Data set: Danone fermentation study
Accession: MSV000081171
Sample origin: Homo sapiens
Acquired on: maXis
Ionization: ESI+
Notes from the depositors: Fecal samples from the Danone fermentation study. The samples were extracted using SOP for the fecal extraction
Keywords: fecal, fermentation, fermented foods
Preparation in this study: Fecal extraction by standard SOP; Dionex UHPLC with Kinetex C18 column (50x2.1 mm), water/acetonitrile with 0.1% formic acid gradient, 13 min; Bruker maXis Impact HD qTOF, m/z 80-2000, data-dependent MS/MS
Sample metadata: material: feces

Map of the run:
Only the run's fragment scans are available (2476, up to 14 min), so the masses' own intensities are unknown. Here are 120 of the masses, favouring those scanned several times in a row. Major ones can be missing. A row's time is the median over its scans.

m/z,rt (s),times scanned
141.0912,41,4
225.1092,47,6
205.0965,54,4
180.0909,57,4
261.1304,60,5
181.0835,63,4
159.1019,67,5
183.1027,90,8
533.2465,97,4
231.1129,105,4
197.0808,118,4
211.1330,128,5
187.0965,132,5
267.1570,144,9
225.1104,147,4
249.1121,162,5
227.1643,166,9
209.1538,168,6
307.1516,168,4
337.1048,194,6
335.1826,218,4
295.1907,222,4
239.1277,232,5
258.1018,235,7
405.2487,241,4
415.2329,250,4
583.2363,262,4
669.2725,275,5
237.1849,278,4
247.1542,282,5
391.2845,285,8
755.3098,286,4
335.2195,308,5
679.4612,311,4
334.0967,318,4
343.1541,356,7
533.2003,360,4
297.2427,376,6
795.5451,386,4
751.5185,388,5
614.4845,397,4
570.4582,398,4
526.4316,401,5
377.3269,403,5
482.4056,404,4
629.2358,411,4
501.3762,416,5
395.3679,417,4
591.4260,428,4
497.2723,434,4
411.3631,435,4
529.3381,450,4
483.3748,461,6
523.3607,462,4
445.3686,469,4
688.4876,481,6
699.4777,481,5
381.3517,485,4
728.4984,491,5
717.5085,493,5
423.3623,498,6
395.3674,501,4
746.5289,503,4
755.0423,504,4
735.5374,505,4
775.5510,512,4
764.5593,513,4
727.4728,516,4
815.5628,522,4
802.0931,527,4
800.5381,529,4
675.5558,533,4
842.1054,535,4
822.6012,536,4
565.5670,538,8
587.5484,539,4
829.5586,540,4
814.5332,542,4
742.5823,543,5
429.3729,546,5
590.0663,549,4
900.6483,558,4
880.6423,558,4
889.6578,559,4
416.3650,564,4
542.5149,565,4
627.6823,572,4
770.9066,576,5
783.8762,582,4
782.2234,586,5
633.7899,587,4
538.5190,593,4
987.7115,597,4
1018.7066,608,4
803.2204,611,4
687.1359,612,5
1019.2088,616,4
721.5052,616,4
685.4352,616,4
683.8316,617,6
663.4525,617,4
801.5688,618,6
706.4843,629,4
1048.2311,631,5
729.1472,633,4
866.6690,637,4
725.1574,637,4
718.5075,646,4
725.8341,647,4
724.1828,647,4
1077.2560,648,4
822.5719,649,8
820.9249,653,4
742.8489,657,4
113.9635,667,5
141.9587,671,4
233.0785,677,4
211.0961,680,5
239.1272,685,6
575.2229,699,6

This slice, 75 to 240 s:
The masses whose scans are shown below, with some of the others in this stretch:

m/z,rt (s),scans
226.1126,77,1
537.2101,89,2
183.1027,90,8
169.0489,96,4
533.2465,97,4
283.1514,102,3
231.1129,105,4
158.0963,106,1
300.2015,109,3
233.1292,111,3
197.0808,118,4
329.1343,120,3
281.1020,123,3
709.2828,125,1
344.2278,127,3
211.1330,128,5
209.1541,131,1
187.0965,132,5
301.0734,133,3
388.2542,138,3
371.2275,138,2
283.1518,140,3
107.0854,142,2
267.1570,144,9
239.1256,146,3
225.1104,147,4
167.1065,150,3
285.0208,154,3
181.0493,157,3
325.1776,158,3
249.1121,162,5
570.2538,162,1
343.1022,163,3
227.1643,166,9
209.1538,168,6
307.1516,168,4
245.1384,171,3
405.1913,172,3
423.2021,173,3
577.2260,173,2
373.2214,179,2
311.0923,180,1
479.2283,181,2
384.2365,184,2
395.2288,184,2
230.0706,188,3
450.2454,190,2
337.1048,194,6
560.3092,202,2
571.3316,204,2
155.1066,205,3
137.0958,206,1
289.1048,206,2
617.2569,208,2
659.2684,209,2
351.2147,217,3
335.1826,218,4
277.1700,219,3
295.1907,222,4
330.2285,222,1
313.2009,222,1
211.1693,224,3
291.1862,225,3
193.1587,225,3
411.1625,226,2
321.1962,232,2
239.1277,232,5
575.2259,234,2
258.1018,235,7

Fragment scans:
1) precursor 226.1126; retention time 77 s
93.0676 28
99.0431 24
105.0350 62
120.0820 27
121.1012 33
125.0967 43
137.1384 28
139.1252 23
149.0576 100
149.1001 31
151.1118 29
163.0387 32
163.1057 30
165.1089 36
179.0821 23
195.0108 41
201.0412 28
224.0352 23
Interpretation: Fragments with one fitting formula: 151.1118 C10H15O+, 121.1012 C9H13+.

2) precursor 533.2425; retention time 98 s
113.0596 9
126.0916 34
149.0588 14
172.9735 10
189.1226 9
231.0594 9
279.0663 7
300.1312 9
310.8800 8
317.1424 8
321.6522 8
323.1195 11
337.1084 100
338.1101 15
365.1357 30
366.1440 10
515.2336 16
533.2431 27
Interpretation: Fragments with one fitting formula: 126.0916 C7H12NO+, 113.0596 C6H9O2+.

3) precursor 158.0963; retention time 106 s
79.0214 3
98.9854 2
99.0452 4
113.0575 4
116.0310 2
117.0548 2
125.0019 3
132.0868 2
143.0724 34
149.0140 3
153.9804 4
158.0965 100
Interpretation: C11H12N+; most likely C11H11N as [M+H]+. No structure assigned.
Peak formulas, by exact mass:
m/z 158.0965 C11H12N+ precursor
m/z 143.0724 C10H9N+•
Candidates for C11H11N [M+H]+, with the chance of each:
0.26 2,6-Dimethylquinoline, Cc1ccc2nc(C)ccc2c1
0.05 2-ethyl-3-methylideneindole, C=C1C(CC)=Nc2ccccc21
0.04 7-ethenyl-3-methyl-1H-indole, C=Cc1cccc2c(C)c[nH]c12
0.65 none of these

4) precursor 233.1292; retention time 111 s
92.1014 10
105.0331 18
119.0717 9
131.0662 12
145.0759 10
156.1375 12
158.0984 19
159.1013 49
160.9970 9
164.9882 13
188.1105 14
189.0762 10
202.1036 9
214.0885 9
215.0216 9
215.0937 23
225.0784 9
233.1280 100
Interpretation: Fragments with one fitting formula: 145.0759 C9H9N2+.

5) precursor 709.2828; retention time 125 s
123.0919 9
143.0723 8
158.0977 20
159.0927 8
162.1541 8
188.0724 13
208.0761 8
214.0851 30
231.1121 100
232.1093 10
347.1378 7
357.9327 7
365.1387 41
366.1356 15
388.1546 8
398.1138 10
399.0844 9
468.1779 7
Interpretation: Fragments with one fitting formula: 123.0919 C7H11N2+.

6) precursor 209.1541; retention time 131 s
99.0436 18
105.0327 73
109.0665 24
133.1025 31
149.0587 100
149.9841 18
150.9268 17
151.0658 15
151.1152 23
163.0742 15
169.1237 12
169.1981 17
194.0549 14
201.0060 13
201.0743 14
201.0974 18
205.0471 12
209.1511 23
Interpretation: Best ion formula, uncertain: C13H21O2+. This spectrum alone may not be enough to confirm it.

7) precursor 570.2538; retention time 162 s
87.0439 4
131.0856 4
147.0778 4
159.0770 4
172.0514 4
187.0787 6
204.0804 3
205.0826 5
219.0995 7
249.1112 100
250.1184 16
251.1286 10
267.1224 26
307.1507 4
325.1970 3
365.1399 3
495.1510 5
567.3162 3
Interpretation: C27H40NO12+; most likely C27H36O12 as [M+NH4]+. No structure assigned. Class: Lignan glycosides.
Peak formulas, by exact mass:
m/z 267.1224 C14H19O5+
m/z 251.1286 C14H19O4+
m/z 249.1112 C14H17O4+
m/z 131.0856 C10H11+
m/z 87.0439 C4H7O2+
Candidates for C27H36O12 [M+NH4]+, with the chance of each:
0.22 Lyoniside, COc1cc(C2c3c(cc(OC)c(O)c3OC)CC(CO)C2COC2OCC(O)C(O)C2O)cc(OC)c1O
0.10 COc1cc(C2c3c(cc(OC)c(OC4OCC(O)C(O)C4O)c3OC)CC(CO)C2CO)cc(OC)c1O
0.68 none of these

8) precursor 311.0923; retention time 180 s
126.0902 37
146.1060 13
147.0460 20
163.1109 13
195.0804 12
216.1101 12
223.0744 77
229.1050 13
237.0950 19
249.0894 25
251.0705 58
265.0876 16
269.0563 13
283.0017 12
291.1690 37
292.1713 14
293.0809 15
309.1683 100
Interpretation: Best ion formula, uncertain: C18H15O5+. Some main peaks are unassigned, so the spectrum may be mixed.

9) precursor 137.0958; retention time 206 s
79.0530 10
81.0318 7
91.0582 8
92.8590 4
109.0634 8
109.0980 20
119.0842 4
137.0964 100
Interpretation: Best ion formula, uncertain: C9H13O+.

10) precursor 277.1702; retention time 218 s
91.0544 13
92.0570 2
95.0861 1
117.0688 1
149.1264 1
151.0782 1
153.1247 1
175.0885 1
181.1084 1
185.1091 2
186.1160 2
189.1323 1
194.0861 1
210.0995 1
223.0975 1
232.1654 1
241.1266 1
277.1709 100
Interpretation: The ion is C19H21N2+.
Peak formulas, by exact mass:
m/z 277.1709 C19H21N2+ precursor
m/z 186.1160 C12H14N2+•
m/z 117.0688 C9H9+
m/z 95.0861 C7H11+
m/z 91.0544 C7H7+

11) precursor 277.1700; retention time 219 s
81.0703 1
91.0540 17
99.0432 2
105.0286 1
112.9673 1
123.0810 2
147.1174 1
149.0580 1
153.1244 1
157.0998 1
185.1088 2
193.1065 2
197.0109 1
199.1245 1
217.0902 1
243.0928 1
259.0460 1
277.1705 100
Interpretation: The ion is C19H21N2+.
Peak formulas, by exact mass:
m/z 277.1705 C19H21N2+ precursor
m/z 147.1174 C11H15+
m/z 91.0540 C7H7+
m/z 81.0703 C6H9+

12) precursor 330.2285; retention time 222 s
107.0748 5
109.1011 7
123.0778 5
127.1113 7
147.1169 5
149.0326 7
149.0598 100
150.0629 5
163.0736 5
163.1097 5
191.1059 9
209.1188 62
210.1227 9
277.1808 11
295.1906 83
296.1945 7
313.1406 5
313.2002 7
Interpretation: C17H32NO5+; most likely C17H28O5 as [M+NH4]+. No structure assigned.
Peak formulas, by exact mass:
m/z 313.2002 C17H29O5+ loss of NH3
m/z 295.1906 C17H27O4+ loss of H2O + NH3
m/z 277.1808 C17H25O3+ loss of 2 H2O + NH3
m/z 149.0598 C9H9O2+
m/z 147.1169 C11H15+
m/z 127.1113 C8H15O+
m/z 109.1011 C8H13+

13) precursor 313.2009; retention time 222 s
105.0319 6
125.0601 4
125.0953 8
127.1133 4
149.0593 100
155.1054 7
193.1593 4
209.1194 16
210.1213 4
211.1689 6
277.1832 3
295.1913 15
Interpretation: Comes out with scan 12, and together they fit one molecule, C17H28O5, as [M+NH4]+ there and [M+H]+ here. [M+H]+ of C17H28O5; best candidate, uncertain: Arteether, CCOC1OC2OC3(C)CCC4C(C)CCC(C1C)C24OO3. This scan alone may not settle the call.
Peak formulas, by exact mass:
m/z 295.1913 C17H27O4+ loss of H2O
m/z 211.1689 C13H23O2+
m/z 193.1593 C13H21O+
m/z 149.0593 C9H9O2+
m/z 125.0953 C8H13O+
Candidates for C17H28O5 [M+H]+, with the chance of each:
0.54 Arteether, CCOC1OC2OC3(C)CCC4C(C)CCC(C1C)C24OO3
0.04 CC1CCC2C(C)C(CCO)OC3OC4(C)CCC1C32OO4
0.42 none of these

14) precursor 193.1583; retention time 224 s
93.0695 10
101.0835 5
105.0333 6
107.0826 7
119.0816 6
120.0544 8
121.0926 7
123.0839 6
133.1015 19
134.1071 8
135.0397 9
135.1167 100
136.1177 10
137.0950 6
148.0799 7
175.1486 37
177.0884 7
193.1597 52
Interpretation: The ion is C13H21O+.
Peak formulas, by exact mass:
m/z 193.1597 C13H21O+ precursor
m/z 175.1486 C13H19+ loss of H2O
m/z 135.1167 C10H15+ loss of C3H6O
m/z 133.1015 C10H13+ loss of C3H8O
m/z 93.0695 C7H9+
Candidates for C13H20O [M+H]+, with the chance of each:
0.44 Ionone, CC(=O)C=CC1C(C)=CCCC1(C)C
0.05 1-(3-methyl-6-prop-1-en-2-ylcyclohex-2-en-1-yl)propan-2-one, C=C(C)C1CCC(C)=CC1CC(C)=O
0.51 none of these

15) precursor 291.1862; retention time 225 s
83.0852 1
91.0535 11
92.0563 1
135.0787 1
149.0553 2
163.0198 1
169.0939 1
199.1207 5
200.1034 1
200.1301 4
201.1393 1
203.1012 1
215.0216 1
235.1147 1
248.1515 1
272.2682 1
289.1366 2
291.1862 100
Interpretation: C20H23N2+; most likely C20H22N2 as [M+H]+. No structure assigned.
Peak formulas, by exact mass:
m/z 291.1862 C20H23N2+ precursor
m/z 201.1393 C13H17N2+ loss of C7H6
m/z 200.1301 C13H16N2+•
m/z 91.0535 C7H7+
m/z 83.0852 C6H11+
Candidates for C20H23N2 [M]+, with the chance of each:
0.14 1,3-dibenzyl-2,4,5-trimethyl-1H-imidazol-3-ium, Cc1c(C)[n+](Cc2ccccc2)c(C)n1Cc1ccccc1
0.86 none of these

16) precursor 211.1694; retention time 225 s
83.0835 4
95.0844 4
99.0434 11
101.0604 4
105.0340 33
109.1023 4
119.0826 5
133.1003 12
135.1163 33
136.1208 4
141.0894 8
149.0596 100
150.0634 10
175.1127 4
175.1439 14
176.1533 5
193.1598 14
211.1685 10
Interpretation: The ion is C13H23O2+. This scan alone may not settle the call. Some main peaks are unassigned, so the spectrum may be mixed.

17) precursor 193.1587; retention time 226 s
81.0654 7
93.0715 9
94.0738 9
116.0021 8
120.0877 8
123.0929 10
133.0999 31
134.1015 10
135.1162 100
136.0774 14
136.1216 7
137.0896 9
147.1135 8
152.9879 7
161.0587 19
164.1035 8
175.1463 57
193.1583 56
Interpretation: The ion is C13H21O+. This scan alone may not settle the call.

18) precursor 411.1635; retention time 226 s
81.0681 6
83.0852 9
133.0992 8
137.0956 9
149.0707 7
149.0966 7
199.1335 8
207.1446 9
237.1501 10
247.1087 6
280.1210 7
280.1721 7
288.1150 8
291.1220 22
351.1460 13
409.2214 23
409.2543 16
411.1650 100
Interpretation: Fragments with one fitting formula: 149.0966 C10H13O+, 83.0852 C6H11+.

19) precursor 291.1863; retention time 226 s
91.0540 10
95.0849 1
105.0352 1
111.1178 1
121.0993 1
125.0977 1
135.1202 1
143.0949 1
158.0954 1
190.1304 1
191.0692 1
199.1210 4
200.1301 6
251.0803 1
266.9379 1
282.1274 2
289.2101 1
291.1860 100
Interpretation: Best ion formula, uncertain: C20H23N2+.
Peak formulas, by exact mass:
m/z 291.1860 C20H23N2+ precursor
m/z 200.1301 C13H16N2+•
m/z 158.0954 C11H12N+
m/z 95.0849 C7H11+
m/z 91.0540 C7H7+

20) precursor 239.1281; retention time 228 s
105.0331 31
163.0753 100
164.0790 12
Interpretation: C13H19O4+; most likely C13H18O4 as [M+H]+. No structure assigned. Class: Benzene and substituted derivatives.
Peak formulas, by exact mass:
m/z 163.0753 C10H11O2+ loss of C3H8O2
m/z 105.0331 C7H5O+

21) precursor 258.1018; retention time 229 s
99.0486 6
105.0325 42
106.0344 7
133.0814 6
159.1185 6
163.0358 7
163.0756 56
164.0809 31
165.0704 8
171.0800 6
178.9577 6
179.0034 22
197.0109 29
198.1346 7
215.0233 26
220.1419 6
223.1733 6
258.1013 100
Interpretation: Likely calcium adduct ion: CaC10H20NO4+.

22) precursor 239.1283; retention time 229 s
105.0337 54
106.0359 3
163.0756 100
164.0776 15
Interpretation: C13H19O4+; most likely C13H18O4 as [M+H]+. No structure assigned. Class: Benzene and substituted derivatives.
Peak formulas, by exact mass:
m/z 163.0756 C10H11O2+ loss of C3H8O2
m/z 105.0337 C7H5O+

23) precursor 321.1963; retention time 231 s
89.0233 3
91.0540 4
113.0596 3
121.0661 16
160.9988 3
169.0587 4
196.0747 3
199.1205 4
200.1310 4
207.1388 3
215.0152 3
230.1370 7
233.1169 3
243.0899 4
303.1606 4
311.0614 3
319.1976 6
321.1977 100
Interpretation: Best ion formula, uncertain: C21H25N2O+.

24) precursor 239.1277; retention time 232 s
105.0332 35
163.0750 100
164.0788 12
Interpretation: C13H19O4+; most likely C13H18O4 as [M+H]+. No structure assigned. Class: Benzene and substituted derivatives.
Peak formulas, by exact mass:
m/z 163.0750 C10H11O2+ loss of C3H8O2
m/z 105.0332 C7H5O+

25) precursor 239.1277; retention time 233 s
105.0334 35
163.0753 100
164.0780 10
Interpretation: C13H19O4+; most likely C13H18O4 as [M+H]+. No structure assigned. Class: Benzene and substituted derivatives.
Peak formulas, by exact mass:
m/z 163.0753 C10H11O2+ loss of C3H8O2
m/z 105.0334 C7H5O+

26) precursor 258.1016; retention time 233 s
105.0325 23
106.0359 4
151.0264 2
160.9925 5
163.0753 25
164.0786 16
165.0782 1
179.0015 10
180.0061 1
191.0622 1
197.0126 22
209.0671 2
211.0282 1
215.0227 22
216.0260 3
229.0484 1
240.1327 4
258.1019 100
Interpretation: Likely calcium adduct ion: CaC10H20NO4+.

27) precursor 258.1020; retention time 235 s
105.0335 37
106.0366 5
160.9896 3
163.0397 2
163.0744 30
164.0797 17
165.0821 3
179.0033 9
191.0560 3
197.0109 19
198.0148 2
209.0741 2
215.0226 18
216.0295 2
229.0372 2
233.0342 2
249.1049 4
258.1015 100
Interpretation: Likely calcium adduct ion: CaC10H20NO4+.

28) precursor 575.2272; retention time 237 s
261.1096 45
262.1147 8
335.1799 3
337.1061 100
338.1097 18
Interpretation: Best ion formula, uncertain: C31H36NaO9+.
Peak formulas, by exact mass:
m/z 337.1061 C20H17O5+
m/z 261.1096 C13H18NaO4+

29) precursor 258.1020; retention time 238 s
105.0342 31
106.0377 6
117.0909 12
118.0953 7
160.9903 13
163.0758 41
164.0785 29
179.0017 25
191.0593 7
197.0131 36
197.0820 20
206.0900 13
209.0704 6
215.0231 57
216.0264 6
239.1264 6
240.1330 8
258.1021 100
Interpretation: Likely calcium adduct ion: CaC10H20NO4+.

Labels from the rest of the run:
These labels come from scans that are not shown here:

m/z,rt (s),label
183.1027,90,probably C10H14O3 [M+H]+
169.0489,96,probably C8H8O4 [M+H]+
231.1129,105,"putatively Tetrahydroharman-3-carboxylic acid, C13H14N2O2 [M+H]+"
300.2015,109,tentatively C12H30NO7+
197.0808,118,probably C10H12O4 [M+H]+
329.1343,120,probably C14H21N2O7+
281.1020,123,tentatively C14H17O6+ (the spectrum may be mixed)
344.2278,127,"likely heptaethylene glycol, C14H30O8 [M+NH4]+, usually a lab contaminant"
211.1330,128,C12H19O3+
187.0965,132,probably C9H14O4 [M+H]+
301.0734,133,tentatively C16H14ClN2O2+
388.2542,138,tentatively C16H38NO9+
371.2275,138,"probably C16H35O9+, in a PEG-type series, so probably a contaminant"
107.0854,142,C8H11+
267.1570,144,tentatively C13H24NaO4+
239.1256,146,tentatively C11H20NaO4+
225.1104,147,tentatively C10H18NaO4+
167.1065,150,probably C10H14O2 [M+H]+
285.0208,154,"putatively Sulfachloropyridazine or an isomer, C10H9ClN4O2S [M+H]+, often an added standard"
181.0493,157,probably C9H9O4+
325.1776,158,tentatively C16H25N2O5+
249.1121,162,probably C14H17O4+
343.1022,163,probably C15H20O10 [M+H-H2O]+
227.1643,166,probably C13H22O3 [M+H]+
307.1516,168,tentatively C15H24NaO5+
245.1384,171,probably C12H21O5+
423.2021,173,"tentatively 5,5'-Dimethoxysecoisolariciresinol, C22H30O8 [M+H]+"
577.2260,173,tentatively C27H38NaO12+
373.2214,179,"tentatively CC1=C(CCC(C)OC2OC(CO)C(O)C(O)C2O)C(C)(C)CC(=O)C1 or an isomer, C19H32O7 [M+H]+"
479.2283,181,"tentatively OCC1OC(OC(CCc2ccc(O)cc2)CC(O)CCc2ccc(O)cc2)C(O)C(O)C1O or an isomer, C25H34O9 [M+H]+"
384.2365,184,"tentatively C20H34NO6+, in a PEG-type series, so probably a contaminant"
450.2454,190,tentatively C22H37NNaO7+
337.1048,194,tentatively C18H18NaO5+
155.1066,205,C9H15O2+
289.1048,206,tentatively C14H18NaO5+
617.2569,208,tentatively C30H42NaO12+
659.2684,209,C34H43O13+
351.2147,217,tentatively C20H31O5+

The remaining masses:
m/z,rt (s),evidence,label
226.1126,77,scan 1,not assigned
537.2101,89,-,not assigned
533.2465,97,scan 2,not assigned
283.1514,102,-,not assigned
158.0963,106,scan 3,probably C11H11N [M+H]+
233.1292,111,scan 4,not assigned
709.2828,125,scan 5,not assigned
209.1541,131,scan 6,tentatively C13H21O2+
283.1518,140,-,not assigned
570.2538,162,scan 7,probably C27H36O12 [M+NH4]+
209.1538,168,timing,probably [M+H-H2O]+ of the molecule that gives 227.1643 (C13H22O3)
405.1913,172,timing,"probably [M+H-H2O]+ of the molecule that gives 423.2021 (tentatively 5,5'-Dimethoxysecoisolariciresinol)"
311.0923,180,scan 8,tentatively C18H15O5+ (the spectrum may be mixed)
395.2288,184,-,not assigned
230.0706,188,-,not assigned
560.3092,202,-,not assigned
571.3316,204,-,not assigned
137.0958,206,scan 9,tentatively C9H13O+
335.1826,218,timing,probably [M+Na]+ of the molecule that gives 313.2009 (tentatively Arteether)
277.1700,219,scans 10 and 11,C19H21N2+
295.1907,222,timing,probably [M+H-H2O]+ of the molecule that gives 313.2009 (tentatively Arteether)
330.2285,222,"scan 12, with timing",probably [M+NH4]+ of the molecule that gives 313.2009 (tentatively Arteether)
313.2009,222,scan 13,"tentatively Arteether, C17H28O5 [M+H]+"
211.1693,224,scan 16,probably C13H23O2+ (the spectrum may be mixed)
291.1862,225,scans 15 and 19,probably C20H22N2 [M+H]+
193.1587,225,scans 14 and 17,C13H21O+
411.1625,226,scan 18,not assigned
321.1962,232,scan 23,tentatively C21H25N2O+
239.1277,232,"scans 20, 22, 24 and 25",probably C13H18O4 [M+H]+
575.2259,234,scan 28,tentatively C31H36NaO9+
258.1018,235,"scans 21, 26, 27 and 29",probably a calcium adduct ion

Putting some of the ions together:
- At 166 s, 2 masses probably come from one molecule, C13H22O3: 227.1643 [M+H]+ and 209.1538 [M+H-H2O]+.
- At 173 s, 2 masses probably come from one molecule, tentatively 5,5'-Dimethoxysecoisolariciresinol (C22H30O8): 423.2021 [M+H]+ and 405.1913 [M+H-H2O]+.
- At 222 s, 4 masses probably come from one molecule, tentatively Arteether (C17H28O5): 313.2009 [M+H]+, 335.1826 [M+Na]+, 330.2285 [M+NH4]+ and 295.1907 [M+H-H2O]+.